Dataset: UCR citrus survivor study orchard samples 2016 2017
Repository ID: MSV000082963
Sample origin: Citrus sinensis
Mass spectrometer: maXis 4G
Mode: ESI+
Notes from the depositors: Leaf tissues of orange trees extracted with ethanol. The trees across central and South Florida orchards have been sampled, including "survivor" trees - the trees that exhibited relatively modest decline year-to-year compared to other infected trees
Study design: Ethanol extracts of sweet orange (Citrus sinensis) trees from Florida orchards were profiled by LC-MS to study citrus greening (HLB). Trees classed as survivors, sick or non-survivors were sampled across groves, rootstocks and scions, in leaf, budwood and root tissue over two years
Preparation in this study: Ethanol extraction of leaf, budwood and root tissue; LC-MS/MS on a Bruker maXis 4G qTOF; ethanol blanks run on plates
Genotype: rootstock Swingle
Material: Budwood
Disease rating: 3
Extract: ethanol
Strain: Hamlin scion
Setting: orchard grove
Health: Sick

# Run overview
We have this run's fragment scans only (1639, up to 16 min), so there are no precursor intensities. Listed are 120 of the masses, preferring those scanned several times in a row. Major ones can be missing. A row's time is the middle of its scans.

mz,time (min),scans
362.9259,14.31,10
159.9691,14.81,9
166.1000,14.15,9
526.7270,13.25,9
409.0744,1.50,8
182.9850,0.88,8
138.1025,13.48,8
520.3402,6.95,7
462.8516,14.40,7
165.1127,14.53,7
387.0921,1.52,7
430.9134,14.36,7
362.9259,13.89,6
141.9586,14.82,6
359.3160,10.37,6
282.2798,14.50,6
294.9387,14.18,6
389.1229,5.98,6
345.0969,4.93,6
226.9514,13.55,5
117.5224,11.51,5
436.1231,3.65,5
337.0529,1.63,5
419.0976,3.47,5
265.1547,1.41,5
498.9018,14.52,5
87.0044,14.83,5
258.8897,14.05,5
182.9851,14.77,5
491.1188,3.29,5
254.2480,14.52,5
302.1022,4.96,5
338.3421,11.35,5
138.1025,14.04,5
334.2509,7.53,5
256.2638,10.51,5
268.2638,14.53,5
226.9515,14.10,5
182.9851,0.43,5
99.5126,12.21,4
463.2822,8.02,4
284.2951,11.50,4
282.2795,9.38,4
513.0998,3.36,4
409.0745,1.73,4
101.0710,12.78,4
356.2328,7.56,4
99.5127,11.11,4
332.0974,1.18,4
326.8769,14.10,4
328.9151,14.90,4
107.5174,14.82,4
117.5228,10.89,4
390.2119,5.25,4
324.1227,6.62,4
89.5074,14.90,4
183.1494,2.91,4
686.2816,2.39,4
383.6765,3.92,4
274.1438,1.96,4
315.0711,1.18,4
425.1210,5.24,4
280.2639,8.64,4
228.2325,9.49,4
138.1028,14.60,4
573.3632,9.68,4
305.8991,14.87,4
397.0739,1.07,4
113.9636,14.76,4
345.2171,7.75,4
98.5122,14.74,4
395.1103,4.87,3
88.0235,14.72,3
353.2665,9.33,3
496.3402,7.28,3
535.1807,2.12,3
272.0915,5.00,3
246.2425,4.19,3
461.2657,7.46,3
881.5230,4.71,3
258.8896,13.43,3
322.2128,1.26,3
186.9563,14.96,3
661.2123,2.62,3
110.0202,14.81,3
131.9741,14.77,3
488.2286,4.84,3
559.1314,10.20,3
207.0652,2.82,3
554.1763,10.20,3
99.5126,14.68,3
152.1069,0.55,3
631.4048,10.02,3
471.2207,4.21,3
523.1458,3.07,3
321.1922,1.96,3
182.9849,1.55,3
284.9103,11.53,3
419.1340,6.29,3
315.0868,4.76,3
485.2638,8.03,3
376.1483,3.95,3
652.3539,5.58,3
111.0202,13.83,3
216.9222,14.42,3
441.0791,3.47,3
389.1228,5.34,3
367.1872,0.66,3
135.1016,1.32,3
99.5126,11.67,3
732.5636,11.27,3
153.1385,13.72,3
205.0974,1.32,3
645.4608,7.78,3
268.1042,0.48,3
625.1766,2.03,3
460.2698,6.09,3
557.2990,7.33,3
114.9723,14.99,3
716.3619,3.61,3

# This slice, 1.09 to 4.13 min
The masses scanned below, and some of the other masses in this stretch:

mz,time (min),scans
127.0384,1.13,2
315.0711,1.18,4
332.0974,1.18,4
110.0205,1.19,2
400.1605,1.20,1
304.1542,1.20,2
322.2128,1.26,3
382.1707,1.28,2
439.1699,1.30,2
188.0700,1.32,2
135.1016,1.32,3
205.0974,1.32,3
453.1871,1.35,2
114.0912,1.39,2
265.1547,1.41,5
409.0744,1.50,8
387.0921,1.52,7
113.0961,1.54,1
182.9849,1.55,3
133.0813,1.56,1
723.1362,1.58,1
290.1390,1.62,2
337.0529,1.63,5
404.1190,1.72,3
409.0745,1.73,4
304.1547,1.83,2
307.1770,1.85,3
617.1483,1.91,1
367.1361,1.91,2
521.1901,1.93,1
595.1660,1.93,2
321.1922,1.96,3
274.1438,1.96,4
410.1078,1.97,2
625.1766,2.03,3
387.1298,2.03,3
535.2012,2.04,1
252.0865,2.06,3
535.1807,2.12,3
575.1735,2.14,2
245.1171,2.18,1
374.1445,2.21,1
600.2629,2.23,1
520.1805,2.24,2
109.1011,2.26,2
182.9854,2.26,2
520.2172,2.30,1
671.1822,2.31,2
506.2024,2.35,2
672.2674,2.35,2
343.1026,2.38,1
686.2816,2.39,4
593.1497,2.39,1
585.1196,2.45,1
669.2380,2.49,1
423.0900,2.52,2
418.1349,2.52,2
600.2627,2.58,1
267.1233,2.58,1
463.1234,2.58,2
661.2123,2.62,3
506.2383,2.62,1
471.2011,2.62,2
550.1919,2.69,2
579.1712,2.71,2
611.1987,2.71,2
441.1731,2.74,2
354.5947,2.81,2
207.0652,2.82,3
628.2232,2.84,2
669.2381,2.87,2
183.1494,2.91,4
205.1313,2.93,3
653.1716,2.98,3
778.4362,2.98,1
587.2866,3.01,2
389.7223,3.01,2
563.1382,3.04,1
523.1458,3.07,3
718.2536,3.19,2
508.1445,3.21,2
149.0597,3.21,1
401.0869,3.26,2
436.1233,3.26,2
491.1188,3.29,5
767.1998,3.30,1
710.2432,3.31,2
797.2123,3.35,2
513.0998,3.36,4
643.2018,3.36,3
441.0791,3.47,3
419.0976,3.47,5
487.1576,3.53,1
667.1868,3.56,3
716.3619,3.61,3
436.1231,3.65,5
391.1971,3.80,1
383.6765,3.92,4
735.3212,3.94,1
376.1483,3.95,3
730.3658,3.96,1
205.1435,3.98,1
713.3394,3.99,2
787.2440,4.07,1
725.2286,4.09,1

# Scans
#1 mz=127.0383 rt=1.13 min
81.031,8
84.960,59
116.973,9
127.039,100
Best ion formula, uncertain: C6H7O3+. A better scan would help confirm this.

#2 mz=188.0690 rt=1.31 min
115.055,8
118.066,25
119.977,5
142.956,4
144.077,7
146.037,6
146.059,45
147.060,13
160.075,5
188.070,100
Best ion formula, uncertain: C11H10NO2+. Estimated probability 0.79. Likely class: Indoles and derivatives.
Peak formulas, by exact mass: m/z 115.055 C9H7+ (C2H3NO2 lost) | m/z 118.066 C8H8N+ (C3H2O2 lost) | m/z 146.059 C9H8NO+ (C2H2O lost) | m/z 160.075 C10H10NO+ (CO lost) | m/z 188.070 C11H10NO2+ precursor

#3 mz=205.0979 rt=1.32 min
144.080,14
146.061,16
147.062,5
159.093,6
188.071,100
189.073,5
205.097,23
Level 2: Tryptophan | C11H12N2O2 | [M+H]+ | NC(Cc1c[nH]c2ccccc12)C(=O)O The spectrum does not separate it from O=C(O)CNCc1c[nH]c2ccccc12. Class: Organoheterocyclic compounds > Indoles and derivatives.
Peak formulas, by exact mass: m/z 144.080 C10H10N+ (CH3NO2 lost) | m/z 146.061 C9H8NO+ (C2H5NO lost) | m/z 159.093 C10H11N2+ (CH2O2 lost) | m/z 188.071 C11H10NO2+ (NH3 lost) | m/z 205.097 C11H13N2O2+ precursor

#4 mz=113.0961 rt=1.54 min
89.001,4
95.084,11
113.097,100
Likely formula C7H12O ([M+H]+, ion C7H13O+). A better scan would help confirm this. Estimated probability 0.76.
Candidates for C7H12O [M+H]+, with the chance of each: 2-methylcyclohexanone, CC1CCCCC1=O, p=0.15 | 1-methyl-2-methylidenecyclopentan-1-ol, C=C1CCCC1(C)O, p=0.03 | none of these, p=0.82
Peak formulas, by exact mass: m/z 95.084 C7H11+ (H2O lost) | m/z 113.097 C7H13O+ precursor

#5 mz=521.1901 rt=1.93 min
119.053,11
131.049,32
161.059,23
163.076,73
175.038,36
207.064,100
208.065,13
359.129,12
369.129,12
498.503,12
Best ion formula, uncertain: C22H33O14+. A better scan would help confirm this. Estimated probability 0.72.
Peak formulas, by exact mass: m/z 131.049 C9H7O+ | m/z 161.059 C10H9O2+ | m/z 163.076 C10H11O2+ | m/z 175.038 C10H7O3+ | m/z 207.064 C11H11O4+

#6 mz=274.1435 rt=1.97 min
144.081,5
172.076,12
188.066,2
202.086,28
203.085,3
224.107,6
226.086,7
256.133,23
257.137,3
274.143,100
Likely formula C16H19NO3 ([M+H]+, ion C16H20NO3+). Estimated probability 0.93. Likely class: Quinolines and derivatives.
Candidates, with the chance of each: COc1c(CC2OC2(C)C)c(=O)n(C)c2ccccc12 as [M+H]+, p=0.14 | Edulinine, COc1c(CC(O)C(C)(C)O)c(=O)n(C)c2ccccc12 as [M+H-H2O]+, p=0.11 | Orijanone, COc1c(CC(=O)C(C)C)c(=O)n(C)c2ccccc12 as [M+H]+, p=0.11 | COc1c2c(nc3c(C)cccc13)OC(C(C)(C)O)C2 as [M+H]+ (in silico), p=0.06 | none of these, p=0.58
Peak formulas, by exact mass: m/z 144.081 C10H10N+ | m/z 172.076 C11H10NO+ | m/z 202.086 C12H12NO2+ (C4H8O lost) | m/z 203.085 C16H11+ | m/z 224.107 C15H14NO+ | m/z 226.086 C14H12NO2+ | m/z 256.133 C16H18NO2+ (H2O lost) | m/z 274.143 C16H20NO3+ precursor

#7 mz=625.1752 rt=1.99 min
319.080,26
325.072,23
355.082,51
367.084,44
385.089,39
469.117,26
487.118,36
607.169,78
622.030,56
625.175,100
The ion is C28H33O16+. Estimated probability 1.00.
Peak formulas, by exact mass: m/z 319.080 C16H15O7+ | m/z 325.072 C18H13O6+ | m/z 355.082 C19H15O7+ | m/z 385.089 C20H17O8+ | m/z 469.117 C17H25O15+ | m/z 607.169 C28H31O15+ (H2O lost) | m/z 625.175 C28H33O16+ precursor

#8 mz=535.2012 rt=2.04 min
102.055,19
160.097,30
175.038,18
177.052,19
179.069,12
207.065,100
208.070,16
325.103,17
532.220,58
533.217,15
Best ion formula, uncertain: C23H35O14+. A better scan would help confirm this. Some main peaks are unassigned, so the spectrum may be mixed.

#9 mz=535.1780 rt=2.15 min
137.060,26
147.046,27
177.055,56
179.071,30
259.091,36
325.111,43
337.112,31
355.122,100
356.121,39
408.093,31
Best ion formula, uncertain: C26H31O12+. Estimated probability 0.61.
Candidates for C26H30O12 [M+H]+, with the chance of each: Aegineoside, COc1cc(C2Oc3c(OC)cc(C=CC(=O)O)cc3C2CO)ccc1OC1OC(CO)C(O)C(O)C1O, p=0.20 | COc1cc(C2Oc3c(O)cc(C=CC(CO)COC4OC(CO)C(O)C(O)C4O)cc3C2=O)ccc1O, p=0.03 | none of these, p=0.77
Peak formulas, by exact mass: m/z 137.060 C8H9O2+ | m/z 177.055 C10H9O3+ | m/z 179.071 C10H11O3+ | m/z 325.111 C12H21O10+ | m/z 337.112 C13H21O10+ | m/z 355.122 C13H23O11+

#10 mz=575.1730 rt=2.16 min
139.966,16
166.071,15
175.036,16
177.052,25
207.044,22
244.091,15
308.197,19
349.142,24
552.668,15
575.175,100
Best ion formula, uncertain: C26H32NaO13+. A better scan would help confirm this.

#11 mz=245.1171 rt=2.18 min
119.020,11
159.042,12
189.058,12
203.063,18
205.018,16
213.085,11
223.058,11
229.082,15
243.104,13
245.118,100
The ion is C15H17O3+. A better scan would help confirm this.

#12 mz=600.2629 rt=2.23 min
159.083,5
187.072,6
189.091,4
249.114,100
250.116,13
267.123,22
[M+NH4]+ of C28H38O13; a weak lead is Lyoniresinol 9'-glucoside, COc1cc(C2c3c(cc(OC)c(O)c3OC)CC(CO)C2COC2OC(CO)C(O)C(O)C2O)cc(OC)c1O or something close to it. Estimated probability 0.55. Likely class: Lignan glycosides.
Peak formulas, by exact mass: m/z 189.091 C12H13O2+ | m/z 249.114 C14H17O4+ | m/z 267.123 C14H19O5+

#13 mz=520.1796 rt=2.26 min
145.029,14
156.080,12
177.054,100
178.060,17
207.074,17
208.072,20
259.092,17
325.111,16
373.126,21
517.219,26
Likely formula C25H29NO11 ([M+H]+, ion C25H30NO11+). Estimated probability 0.90. Likely class: Carboxylic acids and derivatives. A better scan would help confirm this.
Candidates for C25H29NO11 [M+H]+, with the chance of each: COc1cc(C(O)C(CO)Oc2ccc(C=CC(=O)NC(CCC(=O)O)C(=O)O)cc2OC)ccc1O (in silico), p=0.19 | none of these, p=0.81
Peak formulas, by exact mass: m/z 145.029 C9H5O2+ | m/z 156.080 C11H10N+ | m/z 177.054 C10H9O3+ | m/z 325.111 C12H21O10+ | m/z 373.126 C20H21O7+

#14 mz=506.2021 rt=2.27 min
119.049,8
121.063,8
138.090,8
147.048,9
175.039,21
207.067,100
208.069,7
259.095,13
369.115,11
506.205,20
The ion is C25H32NO10+. Estimated probability 0.99.
Peak formulas, by exact mass: m/z 119.049 C8H7O+ | m/z 121.063 C8H9O+ | m/z 138.090 C8H12NO+ | m/z 175.039 C10H7O3+ | m/z 207.067 C11H11O4+ | m/z 259.095 C15H15O4+ | m/z 369.115 C17H21O9+ | m/z 506.205 C25H32NO10+ precursor

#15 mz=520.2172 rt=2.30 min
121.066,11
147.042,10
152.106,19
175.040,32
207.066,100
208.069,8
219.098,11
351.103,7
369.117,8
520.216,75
Likely formula C26H33NO10 ([M+H]+, ion C26H34NO10+). Estimated probability 0.94. Likely class: Cinnamic acids and derivatives.
Candidates for C26H33NO10 [M+H]+, with the chance of each: CNCCc1ccc(OC2OC(COC(=O)C=Cc3cc(OC)c(O)c(OC)c3)C(O)C(O)C2O)cc1 (in silico), p=0.21 | none of these, p=0.79
Peak formulas, by exact mass: m/z 121.066 C8H9O+ | m/z 152.106 C9H14NO+ | m/z 175.040 C10H7O3+ | m/z 207.066 C11H11O4+ | m/z 369.117 C17H21O9+ | m/z 520.216 C26H34NO10+ precursor

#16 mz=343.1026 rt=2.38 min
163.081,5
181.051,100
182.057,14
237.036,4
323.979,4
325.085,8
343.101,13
Best ion formula, uncertain: C15H19O9+. Estimated probability 0.59.
Peak formulas, by exact mass: m/z 181.051 C9H9O4+ | m/z 343.101 C15H19O9+ precursor

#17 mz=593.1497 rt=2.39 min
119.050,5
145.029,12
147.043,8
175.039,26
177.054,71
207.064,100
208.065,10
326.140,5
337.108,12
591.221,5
Likely formula C27H28O15 ([M+H]+, ion C27H29O15+). Estimated probability 0.93. Likely class: Organooxygen compounds.
Peak formulas, by exact mass: m/z 119.050 C8H7O+ | m/z 145.029 C9H5O2+ | m/z 147.043 C9H7O2+ | m/z 175.039 C10H7O3+ | m/z 177.054 C10H9O3+ | m/z 207.064 C11H11O4+ | m/z 337.108 C20H17O5+

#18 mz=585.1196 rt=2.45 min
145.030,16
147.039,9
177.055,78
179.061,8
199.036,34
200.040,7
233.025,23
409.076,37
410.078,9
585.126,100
Likely formula C26H26O14 ([M+Na]+, ion C26H26NaO14+). Estimated probability 0.93. Likely class: Organooxygen compounds.
Candidates for C26H26O14 [M+Na]+, with the chance of each: COc1cc(C=CC(=O)OC(C(=O)O)C(O)C(OC(=O)C=Cc2ccc(O)c(OC)c2)C(O)C(=O)O)ccc1O, p=0.24 | COc1cc(C=CC(=O)OC(C(=O)O)C(O)C(O)C(OC(=O)C=Cc2ccc(O)c(OC)c2)C(=O)O)ccc1O (in silico), p=0.14 | none of these, p=0.62
Peak formulas, by exact mass: m/z 177.055 C10H9O3+ | m/z 199.036 C10H8NaO3+ | m/z 585.126 C26H26NaO14+ precursor

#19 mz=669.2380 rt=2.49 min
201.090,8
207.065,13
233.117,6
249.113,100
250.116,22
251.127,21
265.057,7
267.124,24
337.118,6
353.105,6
Likely formula C31H40O16 ([M+H]+, ion C31H41O16+). Estimated probability 0.90.
Candidates for C31H40O16 [M+H]+, with the chance of each: COc1cc(C2c3c(cc(OC)c(O)c3OC)CC(CO)C2COC2OC(COC(=O)CC(=O)O)C(O)C(O)C2O)cc(OC)c1O (in silico), p=0.16 | COc1cc(C2c3c(cc(OC)c(O)c3OC)CC(COC3OC(COC(=O)CC(=O)O)C(O)C(O)C3O)C2CO)cc(OC)c1O (in silico), p=0.04 | none of these, p=0.80
Peak formulas, by exact mass: m/z 201.090 C13H13O2+ | m/z 207.065 C11H11O4+ | m/z 233.117 C14H17O3+ | m/z 249.113 C14H17O4+ | m/z 251.127 C14H19O4+ | m/z 265.057 C9H13O9+ | m/z 267.124 C14H19O5+

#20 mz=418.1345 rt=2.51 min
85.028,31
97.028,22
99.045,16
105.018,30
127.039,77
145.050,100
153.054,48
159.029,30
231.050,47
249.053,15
Likely formula C17H20O11 ([M+NH4]+, ion C17H24NO11+). Estimated probability 0.96. Likely class: Organooxygen compounds.
Candidates for C17H20O11 [M+NH4]+, with the chance of each: COC(=O)c1ccccc1OC1OC(COC(=O)CC(=O)O)C(O)C(O)C1O (in silico), p=0.11 | none of these, p=0.89
Peak formulas, by exact mass: m/z 85.028 C4H5O2+ | m/z 97.028 C5H5O2+ | m/z 99.045 C5H7O2+ | m/z 105.018 C3H5O4+ | m/z 127.039 C6H7O3+ | m/z 145.050 C6H9O4+ | m/z 153.054 C8H9O3+ | m/z 159.029 C6H7O5+ | m/z 231.050 C9H11O7+

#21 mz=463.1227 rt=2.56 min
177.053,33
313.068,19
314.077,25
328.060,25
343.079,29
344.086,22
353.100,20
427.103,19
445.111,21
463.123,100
The ion is C22H23O11+. Estimated probability 0.98.
Peak formulas, by exact mass: m/z 177.053 C10H9O3+ | m/z 313.068 C17H13O6+ | m/z 343.079 C18H15O7+ | m/z 353.100 C20H17O6+ | m/z 427.103 C22H19O9+ (2 H2O lost) | m/z 445.111 C22H21O10+ (H2O lost) | m/z 463.123 C22H23O11+ precursor

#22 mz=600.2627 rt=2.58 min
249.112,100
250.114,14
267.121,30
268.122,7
[M+NH4]+ of C28H38O13. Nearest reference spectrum Lyoniresinol 9'-glucoside, COc1cc(C2c3c(cc(OC)c(O)c3OC)CC(CO)C2COC2OC(CO)C(O)C(O)C2O)cc(OC)c1O; the fit is partial, so an isomer is as likely. The isomer COc1cc(C2c3cc(OC)c(OC4OC(CO)C(O)C(O)C4O)c(OC)c3CC(CO)C2CO)cc(OC)c1O fits about as well. Belongs to Lignans, neolignans and related compounds > Lignan glycosides.
Peak formulas, by exact mass: m/z 249.112 C14H17O4+ | m/z 267.121 C14H19O5+

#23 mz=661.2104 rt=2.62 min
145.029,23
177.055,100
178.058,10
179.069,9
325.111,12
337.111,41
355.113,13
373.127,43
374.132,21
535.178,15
The ion is C32H37O15+. Estimated probability 0.98.
Peak formulas, by exact mass: m/z 145.029 C9H5O2+ | m/z 177.055 C10H9O3+ | m/z 179.069 C10H11O3+ | m/z 325.111 C12H21O10+ | m/z 337.111 C13H21O10+ | m/z 355.113 C27H15O+ | m/z 373.127 C20H21O7+ | m/z 535.178 C26H31O12+

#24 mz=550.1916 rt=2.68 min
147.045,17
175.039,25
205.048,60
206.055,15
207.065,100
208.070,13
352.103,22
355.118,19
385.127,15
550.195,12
Likely formula C26H31NO12 ([M+H]+, ion C26H32NO12+). Estimated probability 0.92.
Candidates for C26H31NO12 [M+H]+, with the chance of each: COc1cc(C(O)C(CO)Oc2c(OC)cc(C=CC(=O)NC(CCC(=O)O)C(=O)O)cc2OC)ccc1O (in silico), p=0.15 | none of these, p=0.85
Peak formulas, by exact mass: m/z 147.045 C9H7O2+ | m/z 175.039 C10H7O3+ | m/z 205.048 C11H9O4+ | m/z 207.065 C11H11O4+ | m/z 352.103 C16H18NO8+ | m/z 355.118 C20H19O6+ | m/z 385.127 C21H21O7+ | m/z 550.195 C26H32NO12+ precursor

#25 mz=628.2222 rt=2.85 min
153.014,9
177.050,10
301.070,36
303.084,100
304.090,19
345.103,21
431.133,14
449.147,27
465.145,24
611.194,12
The ion is C28H38NO15+. Estimated probability 1.00.
Peak formulas, by exact mass: m/z 301.070 C16H13O6+ | m/z 303.084 C16H15O6+ | m/z 345.103 C11H21O12+ | m/z 431.133 C22H23O9+ | m/z 611.194 C28H35O15+ (NH3 lost)

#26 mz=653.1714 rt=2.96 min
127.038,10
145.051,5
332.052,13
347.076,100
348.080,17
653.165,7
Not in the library, but it fragments like Spinacetin 3-gentiobioside (COc1cc(-c2oc3cc(O)c(OC)c(O)c3c(=O)c2OC2OC(COC3OC(CO)C(O)C(O)C3O)C(O)C(O)C2O)ccc1O) offset by -18.0106 = -H2O. 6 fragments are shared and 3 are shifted. Ion formula C29H33O17+. Likely change: water lost: an anhydro form, or an in-source dehydration ion of the same compound. The formula is firmer than the structure.
Peak formulas, by exact mass: m/z 127.038 C6H7O3+ | m/z 347.076 C17H15O8+ | m/z 653.165 C29H33O17+ precursor

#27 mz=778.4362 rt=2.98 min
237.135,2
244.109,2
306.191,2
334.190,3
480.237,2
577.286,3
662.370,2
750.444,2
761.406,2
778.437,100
Precursor loses NH3 to 761.406, CO to 750.444. Formula: undetermined. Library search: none.

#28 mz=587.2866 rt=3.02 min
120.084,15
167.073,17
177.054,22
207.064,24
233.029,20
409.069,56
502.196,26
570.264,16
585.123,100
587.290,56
Best ion formula, uncertain: C33H39N4O6+. A better scan would help confirm this.

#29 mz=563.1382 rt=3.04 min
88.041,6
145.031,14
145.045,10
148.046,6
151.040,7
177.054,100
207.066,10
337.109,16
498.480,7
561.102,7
Best ion formula, uncertain: C26H27O14+. A better scan would help confirm this. Estimated probability 0.70.
Peak formulas, by exact mass: m/z 177.054 C10H9O3+ | m/z 207.066 C11H11O4+ | m/z 337.109 C20H17O5+

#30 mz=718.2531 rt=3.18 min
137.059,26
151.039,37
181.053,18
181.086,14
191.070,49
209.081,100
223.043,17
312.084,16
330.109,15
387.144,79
Tentative formulas, best first: C31H44NO18+ 0.29; C29H45NNaO18+ 0.12. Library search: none.

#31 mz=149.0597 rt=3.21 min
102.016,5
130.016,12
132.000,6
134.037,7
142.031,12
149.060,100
Best ion formula, uncertain: C9H9O2+.

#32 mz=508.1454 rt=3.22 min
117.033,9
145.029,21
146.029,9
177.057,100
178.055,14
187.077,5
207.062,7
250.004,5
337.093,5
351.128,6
Best ion formula, uncertain: C23H26NO12+. Estimated probability 0.60.
Peak formulas, by exact mass: m/z 117.033 C8H5O+ | m/z 145.029 C9H5O2+ | m/z 337.093 C16H17O8+

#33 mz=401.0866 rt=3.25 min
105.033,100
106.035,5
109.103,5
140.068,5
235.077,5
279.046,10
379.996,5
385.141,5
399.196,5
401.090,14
The ion is C20H17O9+. This ion alone may not settle the call. Estimated probability 0.94.
Peak formulas, by exact mass: m/z 105.033 C7H5O+ | m/z 235.077 C16H11O2+ | m/z 401.090 C20H17O9+ precursor

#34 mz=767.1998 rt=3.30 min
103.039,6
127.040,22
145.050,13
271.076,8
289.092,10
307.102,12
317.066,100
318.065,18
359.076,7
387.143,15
Likely formula C34H38O20 ([M+H]+, ion C34H39O20+). Estimated probability 0.83.
Candidates for C34H38O20 [M+H]+, with the chance of each: COc1cc(-c2oc3cc(O)cc(O)c3c(=O)c2OC2OC(COC(=O)CC(C)(O)CC(=O)O)C(O)C(O)C2OC2OC(C)C(=O)C(O)C2O)ccc1O (in silico), p=0.11 | none of these, p=0.89
Peak formulas, by exact mass: m/z 103.039 C4H7O3+ | m/z 127.040 C6H7O3+ | m/z 145.050 C6H9O4+ | m/z 271.076 C19H11O2+ | m/z 289.092 C12H17O8+ | m/z 307.102 C12H19O9+ | m/z 317.066 C16H13O7+ | m/z 359.076 C18H15O8+ | m/z 387.143 C21H23O7+

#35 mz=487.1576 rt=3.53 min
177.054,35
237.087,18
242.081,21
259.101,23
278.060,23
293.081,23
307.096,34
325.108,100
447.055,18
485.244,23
The ion is C25H27O10+. A better scan would help confirm this.

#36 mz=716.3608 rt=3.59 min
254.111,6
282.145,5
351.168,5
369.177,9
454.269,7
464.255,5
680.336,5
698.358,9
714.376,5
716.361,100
Precursor loses 2 H2O to 680.336. Formula: undetermined. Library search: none.

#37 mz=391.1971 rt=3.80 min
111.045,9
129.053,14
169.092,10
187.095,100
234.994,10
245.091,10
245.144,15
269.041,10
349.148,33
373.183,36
Likely formula C18H30O9 ([M+H]+, ion C18H31O9+). A better scan would help confirm this. Estimated probability 0.92.
Candidates for C18H30O9 [M+H]+, with the chance of each: CC(COC(=O)CCCCC(=O)O)OCC(C)OC(=O)CCCCC(=O)O, p=0.15 | O=C(O)CCCCC(=O)OCCCOCCCOC(=O)CCCCC(=O)O (in silico), p=0.05 | CC(COCC(C)OC(=O)CCCCC(=O)O)OC(=O)CCCCC(=O)O (in silico), p=0.03 | none of these, p=0.77
Peak formulas, by exact mass: m/z 111.045 C6H7O2+ | m/z 129.053 C6H9O3+ | m/z 187.095 C9H15O4+ | m/z 349.148 C15H25O9+ (C3H6 lost) | m/z 373.183 C18H29O8+ (H2O lost)

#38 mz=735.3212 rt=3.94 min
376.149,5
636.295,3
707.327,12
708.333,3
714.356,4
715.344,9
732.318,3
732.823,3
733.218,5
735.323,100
[M+Na]+ of C37H44N8O7; a weak lead is Citrusin II, CC1NC(=O)C2CCCN2C(=O)CNC(=O)CNC(=O)C(Cc2c[nH]c3ccccc23)NC(=O)C(Cc2ccccc2)NC(=O)C2CCCN2C1=O or something close to it. A better scan would help confirm this. Estimated probability 0.50.
Peak formulas, by exact mass: m/z 707.327 C36H44N8NaO6+ (CO lost) | m/z 735.323 C37H44N8NaO7+ precursor

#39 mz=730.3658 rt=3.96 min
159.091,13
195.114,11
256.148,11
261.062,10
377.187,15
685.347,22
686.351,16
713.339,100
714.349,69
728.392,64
Comes out with scan 38, and together they fit one molecule, C37H44N8O7, as [M+Na]+ there and [M+NH4]+ here. Without that clue: Precursor loses NH3 to 713.339, CH3NO to 685.347. Formula: undetermined. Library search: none.

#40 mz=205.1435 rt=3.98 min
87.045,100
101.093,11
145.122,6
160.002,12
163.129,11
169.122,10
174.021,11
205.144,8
Likely formula C10H20O4 ([M+H]+, ion C10H21O4+). Estimated probability 0.75.
Peak formulas, by exact mass: m/z 87.045 C4H7O2+ | m/z 145.122 C8H17O2+ (C2H4O2 lost) | m/z 169.122 C10H17O2+ (2 H2O lost) | m/z 205.144 C10H21O4+ precursor

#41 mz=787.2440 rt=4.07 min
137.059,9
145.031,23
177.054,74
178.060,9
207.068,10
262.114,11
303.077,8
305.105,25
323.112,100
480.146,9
Likely formula C38H42O18 ([M+H]+, ion C38H43O18+). A better scan would help confirm this. Estimated probability 0.89.
Peak formulas, by exact mass: m/z 137.059 C8H9O2+ | m/z 177.054 C10H9O3+ | m/z 305.105 C9H21O11+ | m/z 323.112 C16H19O7+

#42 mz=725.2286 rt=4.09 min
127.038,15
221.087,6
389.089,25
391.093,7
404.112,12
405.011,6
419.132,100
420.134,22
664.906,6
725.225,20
The ion is C33H41O18+. Estimated probability 0.92.
Peak formulas, by exact mass: m/z 127.038 C6H7O3+ | m/z 419.132 C21H23O9+ | m/z 725.225 C33H41O18+ precursor

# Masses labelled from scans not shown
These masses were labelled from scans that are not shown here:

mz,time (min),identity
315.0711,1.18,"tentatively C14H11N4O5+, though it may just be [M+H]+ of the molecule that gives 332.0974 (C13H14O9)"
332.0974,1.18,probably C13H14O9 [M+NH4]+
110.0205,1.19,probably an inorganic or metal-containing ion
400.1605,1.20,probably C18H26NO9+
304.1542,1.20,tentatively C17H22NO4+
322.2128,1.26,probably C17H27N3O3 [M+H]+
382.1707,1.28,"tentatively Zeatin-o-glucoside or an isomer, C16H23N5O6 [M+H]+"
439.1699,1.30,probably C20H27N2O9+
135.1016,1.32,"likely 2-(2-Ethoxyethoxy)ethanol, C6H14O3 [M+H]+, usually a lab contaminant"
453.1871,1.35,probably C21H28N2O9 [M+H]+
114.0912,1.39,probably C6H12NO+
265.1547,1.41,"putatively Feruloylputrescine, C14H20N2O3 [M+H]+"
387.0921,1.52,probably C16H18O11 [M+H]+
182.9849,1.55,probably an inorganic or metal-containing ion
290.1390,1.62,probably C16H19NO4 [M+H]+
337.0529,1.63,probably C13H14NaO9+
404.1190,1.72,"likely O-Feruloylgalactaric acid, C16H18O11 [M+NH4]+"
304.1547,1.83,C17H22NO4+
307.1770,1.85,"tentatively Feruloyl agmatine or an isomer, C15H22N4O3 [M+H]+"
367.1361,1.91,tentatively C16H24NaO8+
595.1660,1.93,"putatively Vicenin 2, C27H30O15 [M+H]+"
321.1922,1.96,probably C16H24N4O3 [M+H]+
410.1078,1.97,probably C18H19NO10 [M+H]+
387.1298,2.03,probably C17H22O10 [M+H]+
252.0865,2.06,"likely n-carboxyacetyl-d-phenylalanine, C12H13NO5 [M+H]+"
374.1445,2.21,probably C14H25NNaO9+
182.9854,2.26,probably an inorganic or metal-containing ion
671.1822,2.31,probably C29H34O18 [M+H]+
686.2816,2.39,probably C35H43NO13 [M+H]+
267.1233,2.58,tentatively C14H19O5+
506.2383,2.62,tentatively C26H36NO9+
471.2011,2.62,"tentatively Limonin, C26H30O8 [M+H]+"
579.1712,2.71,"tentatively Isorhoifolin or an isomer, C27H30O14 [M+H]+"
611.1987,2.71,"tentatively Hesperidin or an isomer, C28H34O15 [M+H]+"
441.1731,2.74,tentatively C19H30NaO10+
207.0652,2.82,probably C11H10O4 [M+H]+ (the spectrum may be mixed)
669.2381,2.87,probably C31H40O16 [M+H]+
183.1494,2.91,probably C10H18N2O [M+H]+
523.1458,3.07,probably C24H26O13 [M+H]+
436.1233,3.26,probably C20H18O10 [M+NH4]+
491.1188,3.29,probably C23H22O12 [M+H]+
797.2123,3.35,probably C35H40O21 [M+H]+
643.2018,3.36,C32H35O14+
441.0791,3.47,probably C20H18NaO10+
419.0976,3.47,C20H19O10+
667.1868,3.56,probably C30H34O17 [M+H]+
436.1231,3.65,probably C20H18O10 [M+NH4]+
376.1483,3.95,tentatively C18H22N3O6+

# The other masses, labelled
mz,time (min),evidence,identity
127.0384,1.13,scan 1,tentatively C6H7O3+
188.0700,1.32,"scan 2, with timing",probably [M+H-NH3]+ of the molecule that gives 205.0974 (putatively Tryptophan or an isomer)
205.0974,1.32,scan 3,"putatively Tryptophan or an isomer, C11H12N2O2 [M+H]+"
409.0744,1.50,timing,probably [M+Na]+ of the molecule that gives 387.0921 (C16H18O11)
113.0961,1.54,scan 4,probably C7H12O [M+H]+
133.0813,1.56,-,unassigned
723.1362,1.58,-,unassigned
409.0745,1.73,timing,probably [M+Na]+ of the molecule that gives 404.1190 (likely O-Feruloylgalactaric acid)
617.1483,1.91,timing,probably [M+Na]+ of the molecule that gives 595.1660 (putatively Vicenin 2)
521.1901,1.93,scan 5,tentatively C22H33O14+
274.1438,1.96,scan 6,probably C16H19NO3 [M+H]+
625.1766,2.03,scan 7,C28H33O16+
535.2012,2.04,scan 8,tentatively C23H35O14+ (the spectrum may be mixed)
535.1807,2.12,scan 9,tentatively C26H31O12+
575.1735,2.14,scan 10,tentatively C26H32NaO13+
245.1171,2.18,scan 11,probably C15H17O3+
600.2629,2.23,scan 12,"tentatively Lyoniresinol 9'-glucoside or an isomer, C28H38O13 [M+NH4]+"
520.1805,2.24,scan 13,probably C25H29NO11 [M+H]+
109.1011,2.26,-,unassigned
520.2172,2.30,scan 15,probably C26H33NO10 [M+H]+
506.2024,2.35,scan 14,C25H32NO10+
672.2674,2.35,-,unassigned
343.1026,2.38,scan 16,tentatively C15H19O9+
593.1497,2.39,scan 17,probably C27H28O15 [M+H]+
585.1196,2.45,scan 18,probably C26H26O14 [M+Na]+
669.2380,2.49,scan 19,probably C31H40O16 [M+H]+
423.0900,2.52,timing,probably [M+Na]+ of the molecule that gives 418.1349 (C17H20O11)
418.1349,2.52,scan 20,probably C17H20O11 [M+NH4]+
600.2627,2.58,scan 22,"tentatively Lyoniresinol 9'-glucoside or an isomer, C28H38O13 [M+NH4]+"
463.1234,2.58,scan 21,C22H23O11+
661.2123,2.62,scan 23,C32H37O15+
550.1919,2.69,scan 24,probably C26H31NO12 [M+H]+
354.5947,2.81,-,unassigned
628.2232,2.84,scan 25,C28H38NO15+
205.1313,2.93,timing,probably [M+Na]+ of the molecule that gives 183.1494 (C10H18N2O)
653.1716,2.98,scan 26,C29H33O17+
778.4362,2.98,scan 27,unassigned
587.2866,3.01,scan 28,tentatively C33H39N4O6+
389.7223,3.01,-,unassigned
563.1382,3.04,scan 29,tentatively C26H27O14+
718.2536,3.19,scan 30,unassigned
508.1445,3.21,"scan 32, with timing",probably [M+NH4]+ of the molecule that gives 491.1188 (C23H22O12)
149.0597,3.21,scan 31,tentatively C9H9O2+
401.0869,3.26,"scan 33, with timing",probably [M+H-H2O]+ of the molecule that gives 436.1233 (C20H18O10)
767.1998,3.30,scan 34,probably C34H38O20 [M+H]+
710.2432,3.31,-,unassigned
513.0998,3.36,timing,probably [M+Na]+ of the molecule that gives 491.1188 (C23H22O12)
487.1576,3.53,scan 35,probably C25H27O10+
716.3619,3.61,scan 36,unassigned
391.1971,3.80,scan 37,probably C18H30O9 [M+H]+
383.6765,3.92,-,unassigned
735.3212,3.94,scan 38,"tentatively Citrusin II or an isomer, C37H44N8O7 [M+Na]+"
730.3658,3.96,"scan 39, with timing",probably [M+NH4]+ of the molecule that gives 735.3212 (tentatively Citrusin II or an isomer)
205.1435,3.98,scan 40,probably C10H20O4 [M+H]+
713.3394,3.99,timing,probably [M+H]+ of the molecule that gives 735.3212 (tentatively Citrusin II or an isomer)
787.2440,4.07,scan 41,probably C38H42O18 [M+H]+
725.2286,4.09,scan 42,C33H41O18+

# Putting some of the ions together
- At 1.32 min, 2 masses probably come from one molecule, putatively Tryptophan or an isomer (C11H12N2O2): 205.0974 [M+H]+ and 188.0700 [M+H-NH3]+.
- At 1.52 min, 2 masses probably come from one molecule, C16H18O11: 387.0921 [M+H]+ and 409.0744 [M+Na]+.
- At 1.72 min, 2 masses probably come from one molecule, likely O-Feruloylgalactaric acid (C16H18O11): 404.1190 [M+NH4]+ and 409.0745 [M+Na]+.
- At 1.93 min, 2 masses probably come from one molecule, putatively Vicenin 2 (C27H30O15): 595.1660 [M+H]+ and 617.1483 [M+Na]+.
- At 2.52 min, 2 masses probably come from one molecule, C17H20O11: 418.1349 [M+NH4]+ and 423.0900 [M+Na]+.
- At 2.91 min, 2 masses probably come from one molecule, C10H18N2O: 183.1494 [M+H]+ and 205.1313 [M+Na]+.
- At 3.26 min, 2 masses probably come from one molecule, C20H18O10: 436.1233 [M+NH4]+ and 401.0869 [M+H-H2O]+.
- At 3.29 min, 3 masses probably come from one molecule, C23H22O12: 491.1188 [M+H]+, 513.0998 [M+Na]+ and 508.1445 [M+NH4]+.
- At 3.94 min, 3 masses probably come from one molecule, tentatively Citrusin II or an isomer (C37H44N8O7): 735.3212 [M+Na]+, 713.3394 [M+H]+ and 730.3658 [M+NH4]+.